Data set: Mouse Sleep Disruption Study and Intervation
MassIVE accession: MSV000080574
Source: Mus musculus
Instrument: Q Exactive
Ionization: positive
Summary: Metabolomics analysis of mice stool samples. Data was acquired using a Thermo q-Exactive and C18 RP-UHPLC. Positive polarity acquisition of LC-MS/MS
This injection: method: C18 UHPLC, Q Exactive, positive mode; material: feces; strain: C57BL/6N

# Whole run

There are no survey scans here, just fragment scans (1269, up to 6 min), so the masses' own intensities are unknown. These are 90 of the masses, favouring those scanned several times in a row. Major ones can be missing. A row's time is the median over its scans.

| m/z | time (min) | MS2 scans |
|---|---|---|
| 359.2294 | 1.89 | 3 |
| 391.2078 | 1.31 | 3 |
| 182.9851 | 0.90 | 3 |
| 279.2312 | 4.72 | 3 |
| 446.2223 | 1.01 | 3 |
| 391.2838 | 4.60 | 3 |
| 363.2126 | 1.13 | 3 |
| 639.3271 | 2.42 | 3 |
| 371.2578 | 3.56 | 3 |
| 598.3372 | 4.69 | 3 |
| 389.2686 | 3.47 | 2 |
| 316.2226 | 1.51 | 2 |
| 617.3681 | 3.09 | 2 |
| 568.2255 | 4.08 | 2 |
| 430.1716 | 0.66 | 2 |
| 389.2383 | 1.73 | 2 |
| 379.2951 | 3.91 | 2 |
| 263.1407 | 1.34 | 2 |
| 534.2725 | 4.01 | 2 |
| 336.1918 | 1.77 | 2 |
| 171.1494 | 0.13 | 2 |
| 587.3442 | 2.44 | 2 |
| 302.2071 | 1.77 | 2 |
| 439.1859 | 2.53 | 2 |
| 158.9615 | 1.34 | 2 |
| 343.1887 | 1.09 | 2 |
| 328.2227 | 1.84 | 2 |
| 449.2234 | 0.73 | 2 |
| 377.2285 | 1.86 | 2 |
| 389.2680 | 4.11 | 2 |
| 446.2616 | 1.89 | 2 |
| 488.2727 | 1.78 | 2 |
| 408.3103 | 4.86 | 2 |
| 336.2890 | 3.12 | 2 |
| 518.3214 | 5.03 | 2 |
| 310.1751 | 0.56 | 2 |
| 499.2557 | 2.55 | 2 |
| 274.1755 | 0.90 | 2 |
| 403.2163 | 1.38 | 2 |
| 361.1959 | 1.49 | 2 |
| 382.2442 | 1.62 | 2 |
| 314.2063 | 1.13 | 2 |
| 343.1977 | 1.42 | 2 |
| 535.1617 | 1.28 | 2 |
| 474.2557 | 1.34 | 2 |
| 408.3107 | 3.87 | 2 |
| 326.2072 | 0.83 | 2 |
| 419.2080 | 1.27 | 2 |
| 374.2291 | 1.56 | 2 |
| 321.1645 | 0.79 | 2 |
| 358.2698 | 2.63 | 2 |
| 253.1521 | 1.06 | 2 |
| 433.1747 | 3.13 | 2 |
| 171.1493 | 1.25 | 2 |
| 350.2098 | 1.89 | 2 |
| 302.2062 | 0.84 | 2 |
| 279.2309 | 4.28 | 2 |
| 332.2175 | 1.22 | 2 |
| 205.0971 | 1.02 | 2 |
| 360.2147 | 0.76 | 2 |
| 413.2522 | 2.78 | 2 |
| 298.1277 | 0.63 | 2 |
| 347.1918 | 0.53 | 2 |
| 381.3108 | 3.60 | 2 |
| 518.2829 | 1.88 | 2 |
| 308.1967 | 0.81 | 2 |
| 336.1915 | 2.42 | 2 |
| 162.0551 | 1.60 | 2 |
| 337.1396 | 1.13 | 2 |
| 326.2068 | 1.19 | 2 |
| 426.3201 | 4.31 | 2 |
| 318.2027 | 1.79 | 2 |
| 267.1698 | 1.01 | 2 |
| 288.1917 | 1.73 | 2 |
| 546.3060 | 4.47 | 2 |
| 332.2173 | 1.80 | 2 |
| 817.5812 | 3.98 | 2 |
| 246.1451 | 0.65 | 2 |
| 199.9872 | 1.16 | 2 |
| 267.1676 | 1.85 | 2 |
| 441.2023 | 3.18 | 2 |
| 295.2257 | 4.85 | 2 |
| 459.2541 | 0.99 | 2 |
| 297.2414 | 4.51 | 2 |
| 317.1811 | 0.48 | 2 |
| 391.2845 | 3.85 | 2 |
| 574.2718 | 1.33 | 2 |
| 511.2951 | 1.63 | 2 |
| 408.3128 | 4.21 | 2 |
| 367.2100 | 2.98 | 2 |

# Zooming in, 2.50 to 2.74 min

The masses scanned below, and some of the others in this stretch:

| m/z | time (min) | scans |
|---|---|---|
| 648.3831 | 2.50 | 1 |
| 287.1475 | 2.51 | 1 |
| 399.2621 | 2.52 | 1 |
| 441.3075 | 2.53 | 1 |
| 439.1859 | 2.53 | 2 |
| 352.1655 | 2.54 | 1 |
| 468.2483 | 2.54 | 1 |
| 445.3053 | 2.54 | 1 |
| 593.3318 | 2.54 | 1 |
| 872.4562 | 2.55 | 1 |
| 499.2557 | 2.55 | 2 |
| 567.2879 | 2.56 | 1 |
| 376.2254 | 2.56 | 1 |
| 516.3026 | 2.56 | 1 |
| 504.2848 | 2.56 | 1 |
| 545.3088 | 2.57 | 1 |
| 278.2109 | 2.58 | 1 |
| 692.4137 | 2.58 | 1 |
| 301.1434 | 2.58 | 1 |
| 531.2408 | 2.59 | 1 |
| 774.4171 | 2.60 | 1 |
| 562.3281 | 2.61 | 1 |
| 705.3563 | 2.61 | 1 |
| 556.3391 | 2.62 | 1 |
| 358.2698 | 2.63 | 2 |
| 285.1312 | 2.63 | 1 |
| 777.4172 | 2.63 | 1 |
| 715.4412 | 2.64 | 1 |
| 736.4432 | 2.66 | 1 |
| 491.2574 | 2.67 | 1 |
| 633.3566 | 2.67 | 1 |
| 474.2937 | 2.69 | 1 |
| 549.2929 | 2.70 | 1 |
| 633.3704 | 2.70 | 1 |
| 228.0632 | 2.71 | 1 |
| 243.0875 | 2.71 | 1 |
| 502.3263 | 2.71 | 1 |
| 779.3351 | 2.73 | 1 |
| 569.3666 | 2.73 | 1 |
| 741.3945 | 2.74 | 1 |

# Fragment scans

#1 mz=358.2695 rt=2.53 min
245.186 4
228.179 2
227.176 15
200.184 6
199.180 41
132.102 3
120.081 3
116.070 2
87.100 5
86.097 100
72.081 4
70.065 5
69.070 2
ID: C18H36N3O4+; most likely C18H35N3O4 as [M+H]+. No structure assigned. Estimated probability 0.99.
Candidates for C18H35N3O4 [M+H]+, with the chance of each:
- Leu-leu-leu, CC(C)CC(N)C(=O)NC(CC(C)C)C(=O)NC(CC(C)C)C(=O)O 0.15
- Ile-Ile-Ile, CCC(C)C(N)C(=O)NC(C(=O)NC(C(=O)O)C(C)CC)C(C)CC 0.04
- none of these 0.81
Assigned peaks:
- 70.065 C4H8N+
- 72.081 C4H10N+
- 86.097 C5H12N+
- 199.180 C11H23N2O+ loss of C7H13NO3
- 227.176 C12H23N2O2+ loss of C6H13NO2
- 245.186 C12H25N2O3+ loss of C6H11NO

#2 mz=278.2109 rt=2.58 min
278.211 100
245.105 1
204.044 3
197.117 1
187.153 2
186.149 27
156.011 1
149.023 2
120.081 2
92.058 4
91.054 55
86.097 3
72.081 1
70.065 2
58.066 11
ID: C17H28NO2+; most likely C17H28NO2 as [M]+. No structure assigned. Estimated probability 0.89. Likely class: Benzene and substituted derivatives.
Candidates for C17H28NO2 [M]+, with the chance of each:
- C[N+](C)(CCCCCCCC(=O)O)Cc1ccccc1 (in silico) 0.24
- none of these 0.76
Assigned peaks:
- 58.066 C3H8N+
- 86.097 C5H12N+ loss of C12H16O2
- 91.054 C7H7+ loss of C10H21NO2
- 186.149 C10H20NO2+ loss of C7H8
- 278.211 C17H28NO2+ (precursor)

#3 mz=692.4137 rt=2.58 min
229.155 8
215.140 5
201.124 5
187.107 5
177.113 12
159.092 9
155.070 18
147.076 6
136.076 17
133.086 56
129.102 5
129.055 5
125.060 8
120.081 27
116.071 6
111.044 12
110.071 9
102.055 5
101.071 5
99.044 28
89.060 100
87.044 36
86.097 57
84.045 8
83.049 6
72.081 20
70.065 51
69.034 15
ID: Small ions: 116.071 C5H10NO2+, 102.055 C4H8NO2+, 101.071 C4H9N2O+, 89.060 C4H9O2+, 87.044 C4H7O2+, 86.097 C5H12N+, 84.045 C4H6NO+, 72.081 C4H10N+, 70.065 C4H8N+. Possible markers: 89.060 (polyethylene glycol unit), 86.097 (leucine or isoleucine immonium), 70.065 (proline immonium). No formula scored well. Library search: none.

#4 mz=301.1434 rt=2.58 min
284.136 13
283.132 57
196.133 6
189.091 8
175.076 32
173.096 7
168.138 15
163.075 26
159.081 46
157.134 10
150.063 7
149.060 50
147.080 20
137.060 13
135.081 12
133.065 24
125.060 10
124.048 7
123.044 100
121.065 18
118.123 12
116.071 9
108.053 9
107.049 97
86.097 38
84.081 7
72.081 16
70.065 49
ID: Precursor loses H2O to 283.132. Small ions: 118.123 C6H16NO+, 116.071 C5H10NO2+, 86.097 C5H12N+, 84.081 C5H10N+, 72.081 C4H10N+, 70.065 C4H8N+. Possible markers: 86.097 (leucine or isoleucine immonium), 70.065 (proline immonium). No formula scored well. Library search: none.

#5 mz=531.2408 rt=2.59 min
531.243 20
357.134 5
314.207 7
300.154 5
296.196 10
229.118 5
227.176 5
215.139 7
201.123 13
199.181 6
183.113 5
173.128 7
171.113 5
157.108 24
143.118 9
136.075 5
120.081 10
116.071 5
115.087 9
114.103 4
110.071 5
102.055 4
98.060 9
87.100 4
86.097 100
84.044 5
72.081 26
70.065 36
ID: Ion formula probably C24H36N4NaO8+. Another ion of the same compound would help confirm this. Estimated probability 0.90.
Assigned peaks:
- 70.065 C4H8N+
- 72.081 C4H10N+
- 84.044 C4H6NO+
- 86.097 C5H12N+
- 98.060 C5H8NO+
- 102.055 C4H8NO2+
- 110.071 C5H8N3+
- 115.087 C5H11N2O+
- 116.071 C5H10NO2+
- 136.075 C8H10NO+
- 143.118 C7H15N2O+
- 157.108 C6H13N4O+
- 171.113 C8H15N2O2+
- 173.128 C8H17N2O2+
- 199.181 C11H23N2O+
- 201.123 C9H17N2O3+
- 357.134 C20H21O6+
- 531.243 C24H36N4NaO8+ (precursor)

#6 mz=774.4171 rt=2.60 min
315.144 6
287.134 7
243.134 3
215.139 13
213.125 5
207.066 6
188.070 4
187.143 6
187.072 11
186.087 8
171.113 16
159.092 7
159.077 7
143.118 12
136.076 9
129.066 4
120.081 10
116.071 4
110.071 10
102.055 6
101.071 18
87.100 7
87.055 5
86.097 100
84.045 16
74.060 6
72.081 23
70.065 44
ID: Small ions: 102.055 C4H8NO2+, 101.071 C4H9N2O+, 86.097 C5H12N+, 84.045 C4H6NO+, 74.060 C3H8NO+, 72.081 C4H10N+, 70.065 C4H8N+. Possible markers: 86.097 (leucine or isoleucine immonium), 84.045 (glutamate or glutamine fragment), 70.065 (proline immonium). No formula scored well. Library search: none.

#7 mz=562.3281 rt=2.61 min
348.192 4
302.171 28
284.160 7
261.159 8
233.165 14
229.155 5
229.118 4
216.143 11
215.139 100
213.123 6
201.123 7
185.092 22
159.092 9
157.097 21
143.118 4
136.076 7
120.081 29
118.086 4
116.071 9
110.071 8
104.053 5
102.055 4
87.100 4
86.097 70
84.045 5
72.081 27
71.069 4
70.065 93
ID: Small ions: 116.071 C5H10NO2+, 86.097 C5H12N+, 72.081 C4H10N+, 70.065 C4H8N+. Possible markers: 86.097 (leucine or isoleucine immonium), 70.065 (proline immonium). No formula scored well. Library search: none.

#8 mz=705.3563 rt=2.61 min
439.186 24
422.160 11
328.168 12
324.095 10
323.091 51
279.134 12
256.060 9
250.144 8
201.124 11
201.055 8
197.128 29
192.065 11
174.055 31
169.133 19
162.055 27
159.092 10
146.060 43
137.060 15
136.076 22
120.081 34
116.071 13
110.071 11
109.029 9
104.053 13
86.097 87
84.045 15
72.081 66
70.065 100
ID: Small ions: 116.071 C5H10NO2+, 86.097 C5H12N+, 84.045 C4H6NO+, 72.081 C4H10N+, 70.065 C4H8N+. Possible markers: 86.097 (leucine or isoleucine immonium), 84.045 (glutamate or glutamine fragment), 70.065 (proline immonium). No formula scored well. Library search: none.

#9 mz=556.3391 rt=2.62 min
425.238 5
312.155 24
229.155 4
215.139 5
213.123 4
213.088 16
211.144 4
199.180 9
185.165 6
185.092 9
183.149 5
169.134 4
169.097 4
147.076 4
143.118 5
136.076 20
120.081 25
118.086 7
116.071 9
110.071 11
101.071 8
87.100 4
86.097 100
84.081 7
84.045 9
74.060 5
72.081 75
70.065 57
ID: Small ions: 118.086 C5H12NO2+, 116.071 C5H10NO2+, 101.071 C4H9N2O+, 86.097 C5H12N+, 84.081 C5H10N+, 84.045 C4H6NO+, 72.081 C4H10N+, 70.065 C4H8N+. Possible markers: 86.097 (leucine or isoleucine immonium), 70.065 (proline immonium). No formula scored well. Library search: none.

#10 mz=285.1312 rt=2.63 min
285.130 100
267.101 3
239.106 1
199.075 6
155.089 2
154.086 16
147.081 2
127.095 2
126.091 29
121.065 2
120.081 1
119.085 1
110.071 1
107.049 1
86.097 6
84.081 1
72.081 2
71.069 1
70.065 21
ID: Small ions: 86.097 C5H12N+, 72.081 C4H10N+, 70.065 C4H8N+. Possible markers: 86.097 (leucine or isoleucine immonium), 70.065 (proline immonium). No formula scored well. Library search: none.

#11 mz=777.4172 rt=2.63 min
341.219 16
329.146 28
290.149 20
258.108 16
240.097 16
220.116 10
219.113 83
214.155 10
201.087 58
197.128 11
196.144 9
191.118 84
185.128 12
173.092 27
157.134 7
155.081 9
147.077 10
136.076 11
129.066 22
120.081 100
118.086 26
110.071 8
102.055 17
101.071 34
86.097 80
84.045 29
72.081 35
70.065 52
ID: C36H57N8O11+; most likely C36H56N8O11 as [M+H]+. No structure assigned. Estimated probability 0.74.
Assigned peaks:
- 70.065 C4H8N+
- 72.081 C4H10N+
- 84.045 C4H6NO+
- 86.097 C5H12N+
- 101.071 C4H9N2O+
- 102.055 C4H8NO2+
- 110.071 C5H8N3+
- 118.086 C5H12NO2+
- 129.066 C5H9N2O2+
- 136.076 C8H10NO+
- 147.077 C5H11N2O3+
- 155.081 C7H11N2O2+
- 157.134 C8H17N2O+
- 173.092 C7H13N2O3+
- 185.128 C9H17N2O2+
- 191.118 C11H15N2O+
- 196.144 C10H18N3O+
- 197.128 C10H17N2O2+
- 214.155 C10H20N3O2+
- 219.113 C12H15N2O2+
- 240.097 C10H14N3O4+
- 290.149 C15H20N3O3+

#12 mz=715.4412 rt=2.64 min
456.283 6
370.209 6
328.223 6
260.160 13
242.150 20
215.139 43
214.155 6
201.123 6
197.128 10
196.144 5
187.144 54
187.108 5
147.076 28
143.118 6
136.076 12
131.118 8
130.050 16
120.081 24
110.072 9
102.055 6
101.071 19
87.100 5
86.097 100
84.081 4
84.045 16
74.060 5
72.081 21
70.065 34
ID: Small ions: 130.050 C5H8NO3+, 102.055 C4H8NO2+, 101.071 C4H9N2O+, 86.097 C5H12N+, 84.045 C4H6NO+, 72.081 C4H10N+, 70.065 C4H8N+. Possible markers: 86.097 (leucine or isoleucine immonium), 84.045 (glutamate or glutamine fragment), 70.065 (proline immonium). No formula scored well. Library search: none.

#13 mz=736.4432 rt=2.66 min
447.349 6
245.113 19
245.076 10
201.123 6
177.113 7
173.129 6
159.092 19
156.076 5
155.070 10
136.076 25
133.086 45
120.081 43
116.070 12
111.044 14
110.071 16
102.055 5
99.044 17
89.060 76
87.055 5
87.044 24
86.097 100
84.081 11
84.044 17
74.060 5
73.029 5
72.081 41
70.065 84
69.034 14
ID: Small ions: 116.070 C5H10NO2+, 89.060 C4H9O2+, 87.055 C3H7N2O+, 87.044 C4H7O2+, 86.097 C5H12N+, 84.081 C5H10N+, 84.044 C4H6NO+, 74.060 C3H8NO+, 72.081 C4H10N+, 70.065 C4H8N+. Possible markers: 89.060 (polyethylene glycol unit), 86.097 (leucine or isoleucine immonium), 84.044 (glutamate or glutamine fragment). No formula scored well. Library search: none.

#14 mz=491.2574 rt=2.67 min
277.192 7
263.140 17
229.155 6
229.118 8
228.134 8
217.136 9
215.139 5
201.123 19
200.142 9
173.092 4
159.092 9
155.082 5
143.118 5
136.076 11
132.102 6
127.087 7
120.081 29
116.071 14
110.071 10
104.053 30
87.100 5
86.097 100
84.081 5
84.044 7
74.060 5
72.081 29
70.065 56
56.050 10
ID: Small ions: 116.071 C5H10NO2+, 86.097 C5H12N+, 84.081 C5H10N+, 84.044 C4H6NO+, 72.081 C4H10N+, 70.065 C4H8N+, 56.050 C3H6N+. Possible markers: 86.097 (leucine or isoleucine immonium), 70.065 (proline immonium). Formula candidates: C26H39N2O5S+ 0.22. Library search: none.

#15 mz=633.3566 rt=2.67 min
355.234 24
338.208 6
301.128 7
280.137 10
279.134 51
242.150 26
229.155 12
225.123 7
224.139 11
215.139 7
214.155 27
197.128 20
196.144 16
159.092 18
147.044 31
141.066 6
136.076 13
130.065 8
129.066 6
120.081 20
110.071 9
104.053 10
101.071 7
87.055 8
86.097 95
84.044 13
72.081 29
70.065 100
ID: Ion formula probably C31H49N6O8+. This scan alone may not settle the call. Estimated probability 0.70.
Candidates for C31H48N6O8 [M+H]+, with the chance of each:
- CC(C)C(NC(=O)C(NC(=O)C(NC(=O)C1CCCN1C(=O)C(Cc1ccc(O)cc1)NC(=O)CN)C(C)C)C(C)C)C(=O)O (in silico) 0.14
- none of these 0.86
Assigned peaks:
- 70.065 C4H8N+
- 72.081 C4H10N+
- 84.044 C4H6NO+
- 86.097 C5H12N+
- 87.055 C3H7N2O+
- 101.071 C4H9N2O+
- 110.071 C5H8N3+
- 129.066 C5H9N2O2+
- 130.065 C9H8N+
- 136.076 C8H10NO+
- 141.066 C6H9N2O2+
- 147.044 C9H7O2+
- 159.092 C10H11N2+
- 196.144 C10H18N3O+
- 197.128 C10H17N2O2+
- 214.155 C10H20N3O2+
- 215.139 C10H19N2O3+
- 224.139 C11H18N3O2+
- 225.123 C11H17N2O3+
- 229.155 C11H21N2O3+
- 242.150 C11H20N3O3+
- 338.208 C17H28N3O4+

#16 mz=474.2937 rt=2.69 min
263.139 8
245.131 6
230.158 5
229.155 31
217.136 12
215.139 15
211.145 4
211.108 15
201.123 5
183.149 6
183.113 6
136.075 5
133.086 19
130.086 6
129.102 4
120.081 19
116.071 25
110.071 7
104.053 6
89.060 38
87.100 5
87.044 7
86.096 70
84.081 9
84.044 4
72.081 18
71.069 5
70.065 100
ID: Ion formula probably C20H44NO11+. This scan alone may not settle the call. Estimated probability 0.75.
Assigned peaks:
- 87.044 C4H7O2+
- 89.060 C4H9O2+
- 133.086 C6H13O3+
- 245.131 C19H17+

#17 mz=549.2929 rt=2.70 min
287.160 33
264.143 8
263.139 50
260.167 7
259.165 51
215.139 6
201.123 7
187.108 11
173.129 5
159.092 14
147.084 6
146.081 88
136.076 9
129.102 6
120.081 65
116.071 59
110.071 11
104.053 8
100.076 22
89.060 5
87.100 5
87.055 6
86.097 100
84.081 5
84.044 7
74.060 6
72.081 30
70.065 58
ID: Ion formula probably C27H41N4O8+. Estimated probability 0.72.
Assigned peaks:
- 70.065 C4H8N+
- 72.081 C4H10N+
- 74.060 C3H8NO+
- 84.044 C4H6NO+
- 84.081 C5H10N+
- 86.097 C5H12N+
- 87.055 C3H7N2O+
- 100.076 C5H10NO+
- 110.071 C5H8N3+
- 116.071 C5H10NO2+
- 129.102 C6H13N2O+
- 136.076 C8H10NO+
- 146.081 C6H12NO3+
- 159.092 C10H11N2+
- 173.129 C8H17N2O2+
- 187.108 C8H15N2O3+
- 201.123 C9H17N2O3+
- 215.139 C10H19N2O3+
- 259.165 C12H23N2O4+
- 263.139 C14H19N2O3+
- 287.160 C13H23N2O5+

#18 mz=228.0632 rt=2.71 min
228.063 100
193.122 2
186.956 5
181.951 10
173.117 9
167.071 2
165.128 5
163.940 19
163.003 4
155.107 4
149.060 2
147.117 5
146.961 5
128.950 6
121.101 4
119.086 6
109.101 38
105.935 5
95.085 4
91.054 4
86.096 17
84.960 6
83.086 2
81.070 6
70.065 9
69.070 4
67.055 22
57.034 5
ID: Likely iron adduct ion: FeC4H18N3O4+. This scan alone may not settle the call. Estimated probability 0.75.

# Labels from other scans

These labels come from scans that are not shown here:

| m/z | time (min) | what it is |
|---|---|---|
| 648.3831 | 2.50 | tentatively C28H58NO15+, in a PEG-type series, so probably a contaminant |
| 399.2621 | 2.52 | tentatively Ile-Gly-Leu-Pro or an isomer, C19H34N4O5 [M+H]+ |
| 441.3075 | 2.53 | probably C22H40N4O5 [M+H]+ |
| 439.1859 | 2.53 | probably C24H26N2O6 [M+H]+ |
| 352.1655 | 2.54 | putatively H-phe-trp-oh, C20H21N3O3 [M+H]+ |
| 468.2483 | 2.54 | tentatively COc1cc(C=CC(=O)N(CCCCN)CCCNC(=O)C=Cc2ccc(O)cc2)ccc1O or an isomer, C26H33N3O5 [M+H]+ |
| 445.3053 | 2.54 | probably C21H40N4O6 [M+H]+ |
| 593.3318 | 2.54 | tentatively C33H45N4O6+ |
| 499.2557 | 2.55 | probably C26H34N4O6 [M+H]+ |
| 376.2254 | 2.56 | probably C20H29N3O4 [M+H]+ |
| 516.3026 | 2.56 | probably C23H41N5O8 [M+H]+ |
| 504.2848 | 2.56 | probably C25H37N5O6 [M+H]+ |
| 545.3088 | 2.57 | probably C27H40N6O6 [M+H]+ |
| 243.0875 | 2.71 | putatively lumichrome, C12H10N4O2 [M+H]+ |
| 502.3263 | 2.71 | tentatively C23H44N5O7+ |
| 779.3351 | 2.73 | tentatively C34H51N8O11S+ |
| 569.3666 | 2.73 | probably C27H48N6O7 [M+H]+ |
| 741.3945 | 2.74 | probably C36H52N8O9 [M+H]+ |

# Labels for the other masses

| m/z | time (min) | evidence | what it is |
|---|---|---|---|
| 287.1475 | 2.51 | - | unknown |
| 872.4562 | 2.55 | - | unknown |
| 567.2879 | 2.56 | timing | probably [M+Na]+ of the molecule that gives 545.3088 (C27H40N6O6) |
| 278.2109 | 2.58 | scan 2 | probably C17H28NO2 [M]+ |
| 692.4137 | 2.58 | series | probably a PEG-type polymer or detergent, one of a series 44.026 Da apart in neutral mass |
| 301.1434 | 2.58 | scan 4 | unknown |
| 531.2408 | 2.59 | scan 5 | tentatively C24H36N4NaO8+ |
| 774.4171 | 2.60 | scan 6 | unknown |
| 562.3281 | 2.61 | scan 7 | unknown |
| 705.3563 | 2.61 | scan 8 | unknown |
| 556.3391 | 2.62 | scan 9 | unknown |
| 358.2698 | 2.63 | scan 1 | probably C18H35N3O4 [M+H]+ |
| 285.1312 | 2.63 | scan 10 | unknown |
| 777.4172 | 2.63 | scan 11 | probably C36H56N8O11 [M+H]+ |
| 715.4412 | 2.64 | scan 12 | unknown |
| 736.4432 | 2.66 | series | probably a PEG-type polymer or detergent, one of a series 44.026 Da apart in neutral mass |
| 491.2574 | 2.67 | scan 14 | unknown |
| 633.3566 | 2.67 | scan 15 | tentatively C31H49N6O8+ |
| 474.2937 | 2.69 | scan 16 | tentatively C20H44NO11+ |
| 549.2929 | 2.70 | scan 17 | tentatively C27H41N4O8+ |
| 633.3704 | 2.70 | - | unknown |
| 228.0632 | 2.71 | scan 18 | probably an iron adduct ion |

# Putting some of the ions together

- At 2.57 min, 2 masses probably come from one molecule, C27H40N6O6: 545.3088 [M+H]+ and 567.2879 [M+Na]+.